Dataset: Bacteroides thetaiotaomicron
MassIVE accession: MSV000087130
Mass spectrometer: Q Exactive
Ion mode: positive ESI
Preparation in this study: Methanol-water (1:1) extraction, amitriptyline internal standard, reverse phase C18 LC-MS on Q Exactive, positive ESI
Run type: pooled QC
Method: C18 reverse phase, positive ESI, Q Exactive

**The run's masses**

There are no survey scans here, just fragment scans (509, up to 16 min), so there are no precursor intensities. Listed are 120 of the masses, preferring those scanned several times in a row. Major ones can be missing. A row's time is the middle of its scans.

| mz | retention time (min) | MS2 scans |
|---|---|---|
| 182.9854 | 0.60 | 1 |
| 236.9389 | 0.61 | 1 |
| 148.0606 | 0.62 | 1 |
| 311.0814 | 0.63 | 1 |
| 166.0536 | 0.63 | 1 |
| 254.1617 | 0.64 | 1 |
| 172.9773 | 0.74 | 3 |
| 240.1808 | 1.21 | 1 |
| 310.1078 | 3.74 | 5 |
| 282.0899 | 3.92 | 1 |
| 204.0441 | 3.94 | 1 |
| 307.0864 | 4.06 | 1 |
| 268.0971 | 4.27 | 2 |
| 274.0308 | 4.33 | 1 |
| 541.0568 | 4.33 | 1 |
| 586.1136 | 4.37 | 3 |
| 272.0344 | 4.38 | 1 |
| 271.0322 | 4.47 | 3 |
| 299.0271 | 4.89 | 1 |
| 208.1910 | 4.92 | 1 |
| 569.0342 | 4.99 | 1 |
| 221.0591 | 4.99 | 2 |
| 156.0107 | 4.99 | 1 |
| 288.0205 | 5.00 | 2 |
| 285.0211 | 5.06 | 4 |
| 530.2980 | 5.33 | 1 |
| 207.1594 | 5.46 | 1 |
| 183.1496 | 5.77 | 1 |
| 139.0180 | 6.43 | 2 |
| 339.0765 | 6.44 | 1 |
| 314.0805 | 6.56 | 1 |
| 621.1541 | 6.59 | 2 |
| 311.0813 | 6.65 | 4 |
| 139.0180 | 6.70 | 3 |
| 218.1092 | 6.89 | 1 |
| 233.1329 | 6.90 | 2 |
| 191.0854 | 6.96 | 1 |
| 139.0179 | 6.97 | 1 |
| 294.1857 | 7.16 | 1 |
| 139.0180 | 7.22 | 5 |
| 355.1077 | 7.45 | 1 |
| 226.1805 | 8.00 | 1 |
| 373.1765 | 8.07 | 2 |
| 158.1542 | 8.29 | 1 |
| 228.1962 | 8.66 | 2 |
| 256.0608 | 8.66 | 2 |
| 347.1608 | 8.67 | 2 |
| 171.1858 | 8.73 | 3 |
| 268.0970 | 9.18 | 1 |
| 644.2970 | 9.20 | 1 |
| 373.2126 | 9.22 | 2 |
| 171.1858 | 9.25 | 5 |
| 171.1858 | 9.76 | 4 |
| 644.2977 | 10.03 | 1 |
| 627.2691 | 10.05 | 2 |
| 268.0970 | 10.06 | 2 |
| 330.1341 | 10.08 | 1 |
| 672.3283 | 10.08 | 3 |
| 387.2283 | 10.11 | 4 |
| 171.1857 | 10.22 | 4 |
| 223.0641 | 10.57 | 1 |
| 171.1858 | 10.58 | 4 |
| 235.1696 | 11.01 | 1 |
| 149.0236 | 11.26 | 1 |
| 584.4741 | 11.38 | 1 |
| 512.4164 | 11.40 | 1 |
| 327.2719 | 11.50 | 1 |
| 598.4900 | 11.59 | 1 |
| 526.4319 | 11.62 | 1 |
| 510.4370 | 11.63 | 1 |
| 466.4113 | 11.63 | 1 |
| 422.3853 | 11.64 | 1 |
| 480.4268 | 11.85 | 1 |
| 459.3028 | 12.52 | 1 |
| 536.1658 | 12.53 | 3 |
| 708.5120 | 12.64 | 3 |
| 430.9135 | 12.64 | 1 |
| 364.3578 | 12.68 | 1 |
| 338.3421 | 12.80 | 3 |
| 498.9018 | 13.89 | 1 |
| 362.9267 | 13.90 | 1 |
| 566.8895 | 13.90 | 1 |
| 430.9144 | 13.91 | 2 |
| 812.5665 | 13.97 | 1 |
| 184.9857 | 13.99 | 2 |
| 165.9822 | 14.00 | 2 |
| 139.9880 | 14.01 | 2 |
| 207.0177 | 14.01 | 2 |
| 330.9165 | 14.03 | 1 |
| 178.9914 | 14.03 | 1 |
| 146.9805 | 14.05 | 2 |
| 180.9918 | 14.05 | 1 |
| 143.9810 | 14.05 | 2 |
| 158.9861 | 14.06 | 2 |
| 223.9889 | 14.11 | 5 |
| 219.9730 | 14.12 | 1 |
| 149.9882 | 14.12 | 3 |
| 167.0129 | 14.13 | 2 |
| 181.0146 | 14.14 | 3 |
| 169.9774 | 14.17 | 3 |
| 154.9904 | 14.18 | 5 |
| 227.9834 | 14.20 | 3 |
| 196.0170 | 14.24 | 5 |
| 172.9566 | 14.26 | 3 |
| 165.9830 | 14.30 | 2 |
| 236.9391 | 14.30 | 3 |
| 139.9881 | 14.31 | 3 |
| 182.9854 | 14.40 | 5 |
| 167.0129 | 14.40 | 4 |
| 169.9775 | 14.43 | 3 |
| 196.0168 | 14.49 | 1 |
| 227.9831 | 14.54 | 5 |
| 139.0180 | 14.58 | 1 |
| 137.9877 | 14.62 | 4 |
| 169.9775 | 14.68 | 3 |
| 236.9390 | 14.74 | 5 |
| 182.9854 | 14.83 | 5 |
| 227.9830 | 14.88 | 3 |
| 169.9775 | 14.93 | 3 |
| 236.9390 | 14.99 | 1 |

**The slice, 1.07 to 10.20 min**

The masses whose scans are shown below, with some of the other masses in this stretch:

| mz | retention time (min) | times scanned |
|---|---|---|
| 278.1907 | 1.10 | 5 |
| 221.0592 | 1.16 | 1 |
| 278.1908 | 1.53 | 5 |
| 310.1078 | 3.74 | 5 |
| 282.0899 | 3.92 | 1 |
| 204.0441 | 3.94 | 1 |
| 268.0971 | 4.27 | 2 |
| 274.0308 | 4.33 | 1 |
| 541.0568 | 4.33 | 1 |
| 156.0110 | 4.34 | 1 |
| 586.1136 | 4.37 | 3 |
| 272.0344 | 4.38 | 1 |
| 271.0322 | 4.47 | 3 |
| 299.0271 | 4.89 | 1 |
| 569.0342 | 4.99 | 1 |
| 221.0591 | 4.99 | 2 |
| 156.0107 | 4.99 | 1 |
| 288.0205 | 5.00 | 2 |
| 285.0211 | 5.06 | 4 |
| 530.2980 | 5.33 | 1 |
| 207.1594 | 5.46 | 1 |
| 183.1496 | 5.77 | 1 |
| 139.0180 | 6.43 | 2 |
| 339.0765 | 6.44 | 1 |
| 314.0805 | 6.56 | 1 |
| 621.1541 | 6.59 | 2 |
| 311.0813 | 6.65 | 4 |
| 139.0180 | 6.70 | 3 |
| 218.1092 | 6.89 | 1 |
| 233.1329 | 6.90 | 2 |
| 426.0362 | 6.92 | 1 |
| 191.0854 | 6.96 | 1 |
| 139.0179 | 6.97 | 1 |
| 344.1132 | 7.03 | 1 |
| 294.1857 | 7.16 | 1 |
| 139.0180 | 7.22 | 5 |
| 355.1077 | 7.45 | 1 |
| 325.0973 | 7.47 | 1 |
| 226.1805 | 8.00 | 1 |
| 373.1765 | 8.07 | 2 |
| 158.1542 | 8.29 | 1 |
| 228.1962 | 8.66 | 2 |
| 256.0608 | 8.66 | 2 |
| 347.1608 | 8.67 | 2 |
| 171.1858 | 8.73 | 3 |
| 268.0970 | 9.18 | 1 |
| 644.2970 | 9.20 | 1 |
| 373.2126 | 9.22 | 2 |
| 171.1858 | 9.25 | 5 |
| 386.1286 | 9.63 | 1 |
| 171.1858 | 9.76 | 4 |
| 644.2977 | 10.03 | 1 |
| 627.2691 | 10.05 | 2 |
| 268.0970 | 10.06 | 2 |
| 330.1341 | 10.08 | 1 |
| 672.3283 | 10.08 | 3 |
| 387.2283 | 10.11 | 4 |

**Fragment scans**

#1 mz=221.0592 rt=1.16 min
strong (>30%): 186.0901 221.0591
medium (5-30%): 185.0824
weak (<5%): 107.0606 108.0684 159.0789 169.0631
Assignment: C10H10ClN4+; most likely C10H9ClN4 as [M+H]+. No structure assigned. Confidence 0.98.
Assigned peaks: 185.0824 C10H9N4+; 186.0901 C10H10N4+•; 221.0591 precursor
Possible structures for C10H9ClN4 [M+H]+ (probability): 4-N-(6-chloropyridazin-3-yl)benzene-1,4-diamine, Nc1ccc(Nc2ccc(Cl)nn2)cc1, p=0.15; 4-N-(5-chloropyrimidin-2-yl)benzene-1,4-diamine, Nc1ccc(Nc2ncc(Cl)cn2)cc1, p=0.04; Nc1ccc(Nc2nccc(Cl)n2)cc1 (in silico), p=0.03; not listed, p=0.78

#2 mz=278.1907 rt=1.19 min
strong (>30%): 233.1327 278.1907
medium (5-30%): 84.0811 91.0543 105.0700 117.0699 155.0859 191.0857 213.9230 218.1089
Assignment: The ion is C20H24N+. Confidence 1.00. Class: Dibenzocycloheptenes.
Assigned peaks: 84.0811 C5H10N+; 91.0543 C7H7+; 105.0700 C8H9+; 117.0699 C9H9+; 155.0859 C12H11+; 191.0857 C15H11+; 218.1089 C17H14+•; 233.1327 C18H17+; 278.1907 precursor

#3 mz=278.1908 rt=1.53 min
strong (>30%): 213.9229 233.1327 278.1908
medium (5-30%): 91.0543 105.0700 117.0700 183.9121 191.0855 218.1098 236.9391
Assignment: The ion is C20H24N+. Confidence 1.00. Class: Dibenzocycloheptenes.
Assigned peaks: 91.0543 C7H7+; 105.0700 C8H9+; 117.0700 C9H9+; 191.0855 C15H11+; 218.1098 C17H14+•; 233.1327 C18H17+; 278.1908 precursor

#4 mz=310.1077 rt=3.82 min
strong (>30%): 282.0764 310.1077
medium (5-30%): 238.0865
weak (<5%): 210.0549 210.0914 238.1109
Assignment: Ion formula probably C18H16NO4+. Confidence 0.58.
Assigned peaks: 210.0549 C13H8NO2+; 210.0914 C14H12NO+; 238.0865 C15H12NO2+; 282.0764 C16H12NO4+; 310.1077 precursor

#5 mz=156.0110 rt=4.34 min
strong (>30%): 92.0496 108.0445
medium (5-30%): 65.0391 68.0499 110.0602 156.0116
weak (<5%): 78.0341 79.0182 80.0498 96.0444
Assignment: [M+H-H2O]+ of C6H7NO3S: Sulfanilic acid, Nc1ccc(S(=O)(=O)O)cc1, or an isomer much like it. Confidence 0.93.
Assigned peaks: 65.0391 C5H5+; 68.0499 C4H6N+; 92.0496 C6H6N+; 108.0445 C6H6NO+; 156.0116 precursor
Possible structures for C6H7NO3S [M+H-H2O]+ (probability): Sulfanilic acid, Nc1ccc(S(=O)(=O)O)cc1, p=0.49; not listed, p=0.51

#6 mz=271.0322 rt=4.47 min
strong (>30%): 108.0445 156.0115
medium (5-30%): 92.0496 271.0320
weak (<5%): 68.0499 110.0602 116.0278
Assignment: Neutral formula C9H10N4O2S2 ([M+H]+); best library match sulfamethizole, SMILES c1cc(N)ccc1S(=O)(=O)Nc1nnc(C)s1. Class: Benzene and substituted derivatives.
Assigned peaks: 92.0496 C6H6N+; 108.0445 C6H6NO+; 110.0602 C6H8NO+; 116.0278 C3H6N3S+; 156.0115 C6H6NO2S+; 271.0320 precursor

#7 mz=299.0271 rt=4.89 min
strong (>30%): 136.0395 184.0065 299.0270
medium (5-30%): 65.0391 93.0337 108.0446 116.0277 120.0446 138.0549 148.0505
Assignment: C10H11N4O3S2+; most likely C10H10N4O3S2 as [M+H]+. No structure assigned. Confidence 1.00. Class: Benzene and substituted derivatives.
Assigned peaks: 65.0391 C5H5+; 93.0337 C6H5O+; 108.0446 C6H6NO+; 116.0277 C3H6N3S+; 120.0446 C7H6NO+; 136.0395 C7H6NO2+; 138.0549 C7H8NO2+; 148.0505 C7H6N3O+; 184.0065 C7H6NO3S+; 299.0270 precursor
Possible structures for C10H10N4O3S2 [M+H]+ (probability): Cc1nnc(NS(=O)(=O)c2ccc(NC=O)cc2)s1 (in silico), p=0.22; not listed, p=0.78

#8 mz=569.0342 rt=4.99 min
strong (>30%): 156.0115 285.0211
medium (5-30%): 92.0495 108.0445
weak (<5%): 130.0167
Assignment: The ion is C20H19Cl2N8O4S2+. Confidence 1.00. Class: Benzene and substituted derivatives.
Assigned peaks: 92.0495 C6H6N+; 108.0445 C6H6NO+

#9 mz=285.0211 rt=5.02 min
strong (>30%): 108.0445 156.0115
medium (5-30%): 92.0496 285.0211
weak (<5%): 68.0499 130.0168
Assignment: [M+H]+ of Sulfachloropyridazine (C10H9ClN4O2S); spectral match. c1cc(N)ccc1S(=O)(=O)Nc1ccc(Cl)nn1.
Assigned peaks: 68.0499 C4H6N+; 92.0496 C6H6N+; 108.0445 C6H6NO+; 130.0168 C4H5ClN3+; 156.0115 C6H6NO2S+; 285.0211 precursor

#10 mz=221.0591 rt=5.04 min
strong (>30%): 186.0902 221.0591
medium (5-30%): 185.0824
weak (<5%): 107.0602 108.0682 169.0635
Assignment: C10H10ClN4+; most likely C10H9ClN4 as [M+H]+. No structure assigned. Confidence 0.98.
Assigned peaks: 185.0824 C10H9N4+; 186.0902 C10H10N4+•; 221.0591 precursor
Possible structures for C10H9ClN4 [M+H]+ (probability): 4-N-(6-chloropyridazin-3-yl)benzene-1,4-diamine, Nc1ccc(Nc2ccc(Cl)nn2)cc1, p=0.18; 4-N-(5-chloropyrimidin-2-yl)benzene-1,4-diamine, Nc1ccc(Nc2ncc(Cl)cn2)cc1, p=0.04; Nc1ccc(Nc2nccc(Cl)n2)cc1 (in silico), p=0.03; not listed, p=0.75

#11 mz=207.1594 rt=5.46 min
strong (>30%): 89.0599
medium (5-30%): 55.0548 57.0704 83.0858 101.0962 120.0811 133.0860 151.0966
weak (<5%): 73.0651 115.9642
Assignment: Best structure, with high confidence: Triethylene glycol monobutyl ether, CCCCOCCOCCOCCO (C10H22O4, [M+H]+). Confidence 0.91. Class: Organooxygen compounds.
Assigned peaks: 55.0548 C4H7+; 57.0704 C4H9+; 83.0858 C6H11+; 89.0599 C4H9O2+; 101.0962 C6H13O+; 133.0860 C6H13O3+; 151.0966 C6H15O4+
Possible structures for C10H22O4 [M+H]+ (probability): Triethylene glycol monobutyl ether, CCCCOCCOCCOCCO, p=0.91; not listed, p=0.09

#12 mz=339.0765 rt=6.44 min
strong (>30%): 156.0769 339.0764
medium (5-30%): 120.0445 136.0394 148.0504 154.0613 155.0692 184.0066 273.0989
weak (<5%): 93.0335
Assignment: C13H15N4O5S+; most likely C13H14N4O5S as [M+H]+. No structure assigned. Confidence 1.00. Class: Benzene and substituted derivatives.
Assigned peaks: 93.0335 C6H5O+; 120.0445 C7H6NO+; 136.0394 C7H6NO2+; 148.0504 C7H6N3O+; 154.0613 C6H8N3O2+; 155.0692 C6H9N3O2+•; 156.0769 C6H10N3O2+; 184.0066 C7H6NO3S+; 273.0989 C13H13N4O3+; 339.0764 precursor
Possible structures for C13H14N4O5S [M+H]+ (probability): COc1cc(NS(=O)(=O)c2ccc(NC=O)cc2)nc(OC)n1, p=0.49; COc1cc(OC)nc(NS(=O)(=O)c2ccc(NC=O)cc2)n1 (in silico), p=0.06; not listed, p=0.45

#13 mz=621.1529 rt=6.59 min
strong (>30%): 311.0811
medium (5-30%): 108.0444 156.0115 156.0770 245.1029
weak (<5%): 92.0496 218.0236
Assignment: The ion is C24H29N8O8S2+. Confidence 0.98. Class: Benzene and substituted derivatives.
Assigned peaks: 108.0444 C6H6NO+; 156.0115 C6H6NO2S+; 156.0770 C6H10N3O2+

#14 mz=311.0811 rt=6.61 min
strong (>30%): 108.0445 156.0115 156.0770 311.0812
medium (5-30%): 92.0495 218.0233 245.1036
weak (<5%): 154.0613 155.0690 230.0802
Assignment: Sulfadimethoxine, C12H14N4O4S, [M+H]+, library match (level 2). SMILES COc1cc(NS(=O)(=O)c2ccc(N)cc2)nc(OC)n1 Could also be Sulfadoxine (COc1ncnc(NS(=O)(=O)c2ccc(N)cc2)c1OC).
Assigned peaks: 92.0495 C6H6N+; 108.0445 C6H6NO+; 154.0613 C6H8N3O2+; 156.0115 C6H6NO2S+; 156.0770 C6H10N3O2+; 218.0233 C6H8N3O4S+; 245.1036 C12H13N4O2+; 311.0812 precursor

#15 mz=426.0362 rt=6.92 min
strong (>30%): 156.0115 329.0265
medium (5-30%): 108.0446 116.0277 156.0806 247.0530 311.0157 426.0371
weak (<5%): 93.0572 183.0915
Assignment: C15H16N5O4S3+; most likely C15H15N5O4S3 as [M+H]+. No structure assigned. Confidence 1.00. Class: Benzene and substituted derivatives.
Assigned peaks: 108.0446 C6H6NO+; 116.0277 C3H6N3S+; 156.0115 C6H6NO2S+; 156.0806 C11H10N+; 247.0530 C12H11N2O2S+; 311.0157 C12H11N2O4S2+; 426.0371 precursor
Possible structures for C15H15N5O4S3 [M+H]+ (probability): Cc1nnc(NS(=O)(=O)c2ccc(NS(=O)(=O)c3ccc(N)cc3)cc2)s1 (in silico), p=0.22; not listed, p=0.78

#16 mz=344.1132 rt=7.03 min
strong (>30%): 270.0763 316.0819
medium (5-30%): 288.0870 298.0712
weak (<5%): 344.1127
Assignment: Ion formula probably C18H18NO6+. Confidence 0.74.
Assigned peaks: 270.0763 C15H12NO4+; 288.0870 C15H14NO5+; 298.0712 C16H12NO5+; 316.0819 C16H14NO6+; 344.1127 precursor

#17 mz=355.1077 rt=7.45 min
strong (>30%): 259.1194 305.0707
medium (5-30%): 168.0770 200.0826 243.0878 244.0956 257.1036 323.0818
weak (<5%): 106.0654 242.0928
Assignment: C14H19N4O5S+; most likely C14H18N4O5S as [M+H]+. No structure assigned. Confidence 0.96.
Assigned peaks: 168.0770 C7H10N3O2+; 200.0826 C11H10N3O+; 242.0928 C13H12N3O2+; 243.0878 C12H11N4O2+; 244.0956 C12H12N4O2+•; 257.1036 C13H13N4O2+; 259.1194 C13H15N4O2+; 305.0707 C13H13N4O3S+; 323.0818 C13H15N4O4S+

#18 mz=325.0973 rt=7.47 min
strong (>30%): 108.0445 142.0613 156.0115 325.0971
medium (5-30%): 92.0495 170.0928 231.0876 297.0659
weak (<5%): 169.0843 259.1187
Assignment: C13H17N4O4S+; most likely C13H16N4O4S as [M+H]+. No structure assigned. Confidence 1.00.
Assigned peaks: 92.0495 C6H6N+; 108.0445 C6H6NO+; 142.0613 C5H8N3O2+; 156.0115 C6H6NO2S+; 170.0928 C7H12N3O2+; 231.0876 C11H11N4O2+; 297.0659 C11H13N4O4S+; 325.0971 precursor
Possible structures for C13H16N4O4S [M+H]+ (probability): CCOc1nc(NS(=O)(=O)c2ccc(N)cc2)cc(OC)n1 (in silico), p=0.09; CCOc1cc(NS(=O)(=O)c2ccc(N)cc2)nc(OC)n1 (in silico), p=0.05; CCOc1cc(OC)nc(NS(=O)(=O)c2ccc(N)cc2)n1 (in silico), p=0.03; not listed, p=0.83

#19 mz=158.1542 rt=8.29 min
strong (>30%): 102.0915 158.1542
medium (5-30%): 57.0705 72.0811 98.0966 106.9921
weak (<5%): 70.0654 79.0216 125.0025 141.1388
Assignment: C9H20NO+; most likely C9H19NO as [M+H]+. No structure assigned. Confidence 0.97.
Assigned peaks: 57.0705 C4H9+; 70.0654 C4H8N+; 72.0811 C4H10N+; 98.0966 C6H12N+; 102.0915 C5H12NO+; 158.1542 precursor
Possible structures for C9H19NO [M+H]+ (probability): N,N-dibutylformamide, CCCCN(C=O)CCCC, p=0.14; 3-methyl-N-(2-methylpropyl)butanamide, CC(C)CNC(=O)CC(C)C, p=0.04; not listed, p=0.82

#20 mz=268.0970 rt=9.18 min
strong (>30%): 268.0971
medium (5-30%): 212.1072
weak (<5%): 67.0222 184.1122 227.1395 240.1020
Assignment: The ion is C16H14NO3+. Confidence 1.00.
Assigned peaks: 184.1122 C13H14N+; 212.1072 C14H14NO+; 240.1020 C15H14NO2+; 268.0971 precursor

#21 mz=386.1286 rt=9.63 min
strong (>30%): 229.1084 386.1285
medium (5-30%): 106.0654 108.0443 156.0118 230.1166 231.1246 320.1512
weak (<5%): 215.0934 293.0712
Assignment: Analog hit: Sulfapyrazole | Cc1cc(NS(=O)(=O)c2ccc(N)cc2)n(-c2ccccc2)n1 | [M+H]+ | delta +57.0215 | +C2H3NO. That gives C18H19N5O3S ([M+H]+). The link is tentative.
Assigned peaks: 106.0654 C7H8N+; 108.0443 C6H6NO+; 156.0118 C6H6NO2S+; 215.0934 C11H11N4O+; 229.1084 C12H13N4O+; 230.1166 C12H14N4O+•; 231.1246 C12H15N4O+; 293.0712 C12H13N4O3S+; 386.1285 precursor

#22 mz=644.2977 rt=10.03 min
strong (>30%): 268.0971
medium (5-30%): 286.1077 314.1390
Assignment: The ion is C36H42N3O8+. Another ion of the same compound would help confirm this. Confidence 0.96.
Assigned peaks: 268.0971 C16H14NO3+; 286.1077 C16H16NO4+; 314.1390 C18H20NO4+

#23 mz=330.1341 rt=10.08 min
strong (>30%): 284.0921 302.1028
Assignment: C18H20NO5+; most likely C18H19NO5 as [M+H]+. No structure assigned. Confidence 0.87.
Assigned peaks: 284.0921 C16H14NO4+; 302.1028 C16H16NO5+

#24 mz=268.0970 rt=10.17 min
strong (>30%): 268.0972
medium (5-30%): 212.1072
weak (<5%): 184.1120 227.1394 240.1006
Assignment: The ion is C16H14NO3+. Confidence 1.00. Class: Coumarins and derivatives.
Assigned peaks: 184.1120 C13H14N+; 212.1072 C14H14NO+; 268.0972 precursor

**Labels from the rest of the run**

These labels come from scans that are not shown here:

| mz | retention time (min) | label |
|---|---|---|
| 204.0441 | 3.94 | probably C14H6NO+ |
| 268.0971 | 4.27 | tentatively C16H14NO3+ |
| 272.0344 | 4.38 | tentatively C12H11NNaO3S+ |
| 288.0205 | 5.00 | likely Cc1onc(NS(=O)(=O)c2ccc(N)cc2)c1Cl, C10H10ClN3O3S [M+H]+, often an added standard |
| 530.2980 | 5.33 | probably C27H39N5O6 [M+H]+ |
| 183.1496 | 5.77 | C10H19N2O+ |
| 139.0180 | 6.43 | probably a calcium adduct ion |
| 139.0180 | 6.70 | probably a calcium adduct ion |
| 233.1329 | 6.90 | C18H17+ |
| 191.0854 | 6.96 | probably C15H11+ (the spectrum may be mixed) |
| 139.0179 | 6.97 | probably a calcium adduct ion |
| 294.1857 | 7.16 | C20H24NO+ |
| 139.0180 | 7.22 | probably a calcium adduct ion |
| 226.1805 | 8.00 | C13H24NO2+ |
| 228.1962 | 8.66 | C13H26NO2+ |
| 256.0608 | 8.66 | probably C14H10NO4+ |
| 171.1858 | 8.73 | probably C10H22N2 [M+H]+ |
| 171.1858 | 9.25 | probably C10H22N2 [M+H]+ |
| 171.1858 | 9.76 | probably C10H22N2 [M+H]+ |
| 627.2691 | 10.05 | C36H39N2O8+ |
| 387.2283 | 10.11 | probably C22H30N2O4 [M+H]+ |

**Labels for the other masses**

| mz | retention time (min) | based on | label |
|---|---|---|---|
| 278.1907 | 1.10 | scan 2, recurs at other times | C20H24N+ (perhaps background, or a peak's tail) |
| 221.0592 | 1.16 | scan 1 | probably C10H9ClN4 [M+H]+ |
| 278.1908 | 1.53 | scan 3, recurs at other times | C20H24N+ (perhaps background, or a peak's tail) |
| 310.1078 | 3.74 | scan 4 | tentatively C18H16NO4+ |
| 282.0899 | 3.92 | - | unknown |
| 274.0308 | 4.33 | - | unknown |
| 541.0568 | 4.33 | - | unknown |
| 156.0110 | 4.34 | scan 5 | Sulfanilic acid or an isomer, C6H7NO3S [M+H-H2O]+, usually a lab contaminant |
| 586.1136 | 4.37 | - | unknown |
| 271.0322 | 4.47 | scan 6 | putatively sulfamethizole, C9H10N4O2S2 [M+H]+, often an added standard |
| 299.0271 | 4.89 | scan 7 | probably C10H10N4O3S2 [M+H]+ |
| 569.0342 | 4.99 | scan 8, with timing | probably [2M+H]+ of the molecule that gives 285.0211 (putatively Sulfachloropyridazine), often an added standard |
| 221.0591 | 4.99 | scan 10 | probably C10H9ClN4 [M+H]+ |
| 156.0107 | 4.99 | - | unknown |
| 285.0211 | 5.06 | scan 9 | putatively Sulfachloropyridazine, C10H9ClN4O2S [M+H]+, often an added standard |
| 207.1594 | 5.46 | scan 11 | Triethylene glycol monobutyl ether, C10H22O4 [M+H]+, usually a lab contaminant |
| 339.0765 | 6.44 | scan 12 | probably C13H14N4O5S [M+H]+ |
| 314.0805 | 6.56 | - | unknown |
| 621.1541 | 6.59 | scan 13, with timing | probably [2M+H]+ of the molecule that gives 311.0813 (putatively Sulfadimethoxine or an isomer), often an added standard |
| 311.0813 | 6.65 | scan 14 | putatively Sulfadimethoxine or an isomer, C12H14N4O4S [M+H]+, often an added standard |
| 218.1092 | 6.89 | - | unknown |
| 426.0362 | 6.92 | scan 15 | probably C15H15N5O4S3 [M+H]+ |
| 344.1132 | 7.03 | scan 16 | tentatively C18H18NO6+ |
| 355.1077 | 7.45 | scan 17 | probably C14H18N4O5S [M+H]+ |
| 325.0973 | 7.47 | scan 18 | probably C13H16N4O4S [M+H]+ |
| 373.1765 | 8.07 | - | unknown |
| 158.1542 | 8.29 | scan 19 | probably C9H19NO [M+H]+ |
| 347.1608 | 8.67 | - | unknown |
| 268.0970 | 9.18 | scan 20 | C16H14NO3+ |
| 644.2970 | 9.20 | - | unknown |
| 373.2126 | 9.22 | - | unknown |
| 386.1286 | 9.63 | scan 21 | probably C18H19N5O3S [M+H]+ |
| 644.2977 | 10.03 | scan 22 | probably C36H42N3O8+ |
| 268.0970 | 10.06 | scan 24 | C16H14NO3+ |
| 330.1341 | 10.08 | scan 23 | probably C18H19NO5 [M+H]+ |
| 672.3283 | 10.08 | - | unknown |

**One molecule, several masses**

- At 5.06 min, 2 masses probably come from one molecule, putatively Sulfachloropyridazine (C10H9ClN4O2S), often an added standard: 285.0211 [M+H]+ and 569.0342 [2M+H]+.
- At 6.65 min, 2 masses probably come from one molecule, putatively Sulfadimethoxine or an isomer (C12H14N4O4S), often an added standard: 311.0813 [M+H]+ and 621.1541 [2M+H]+.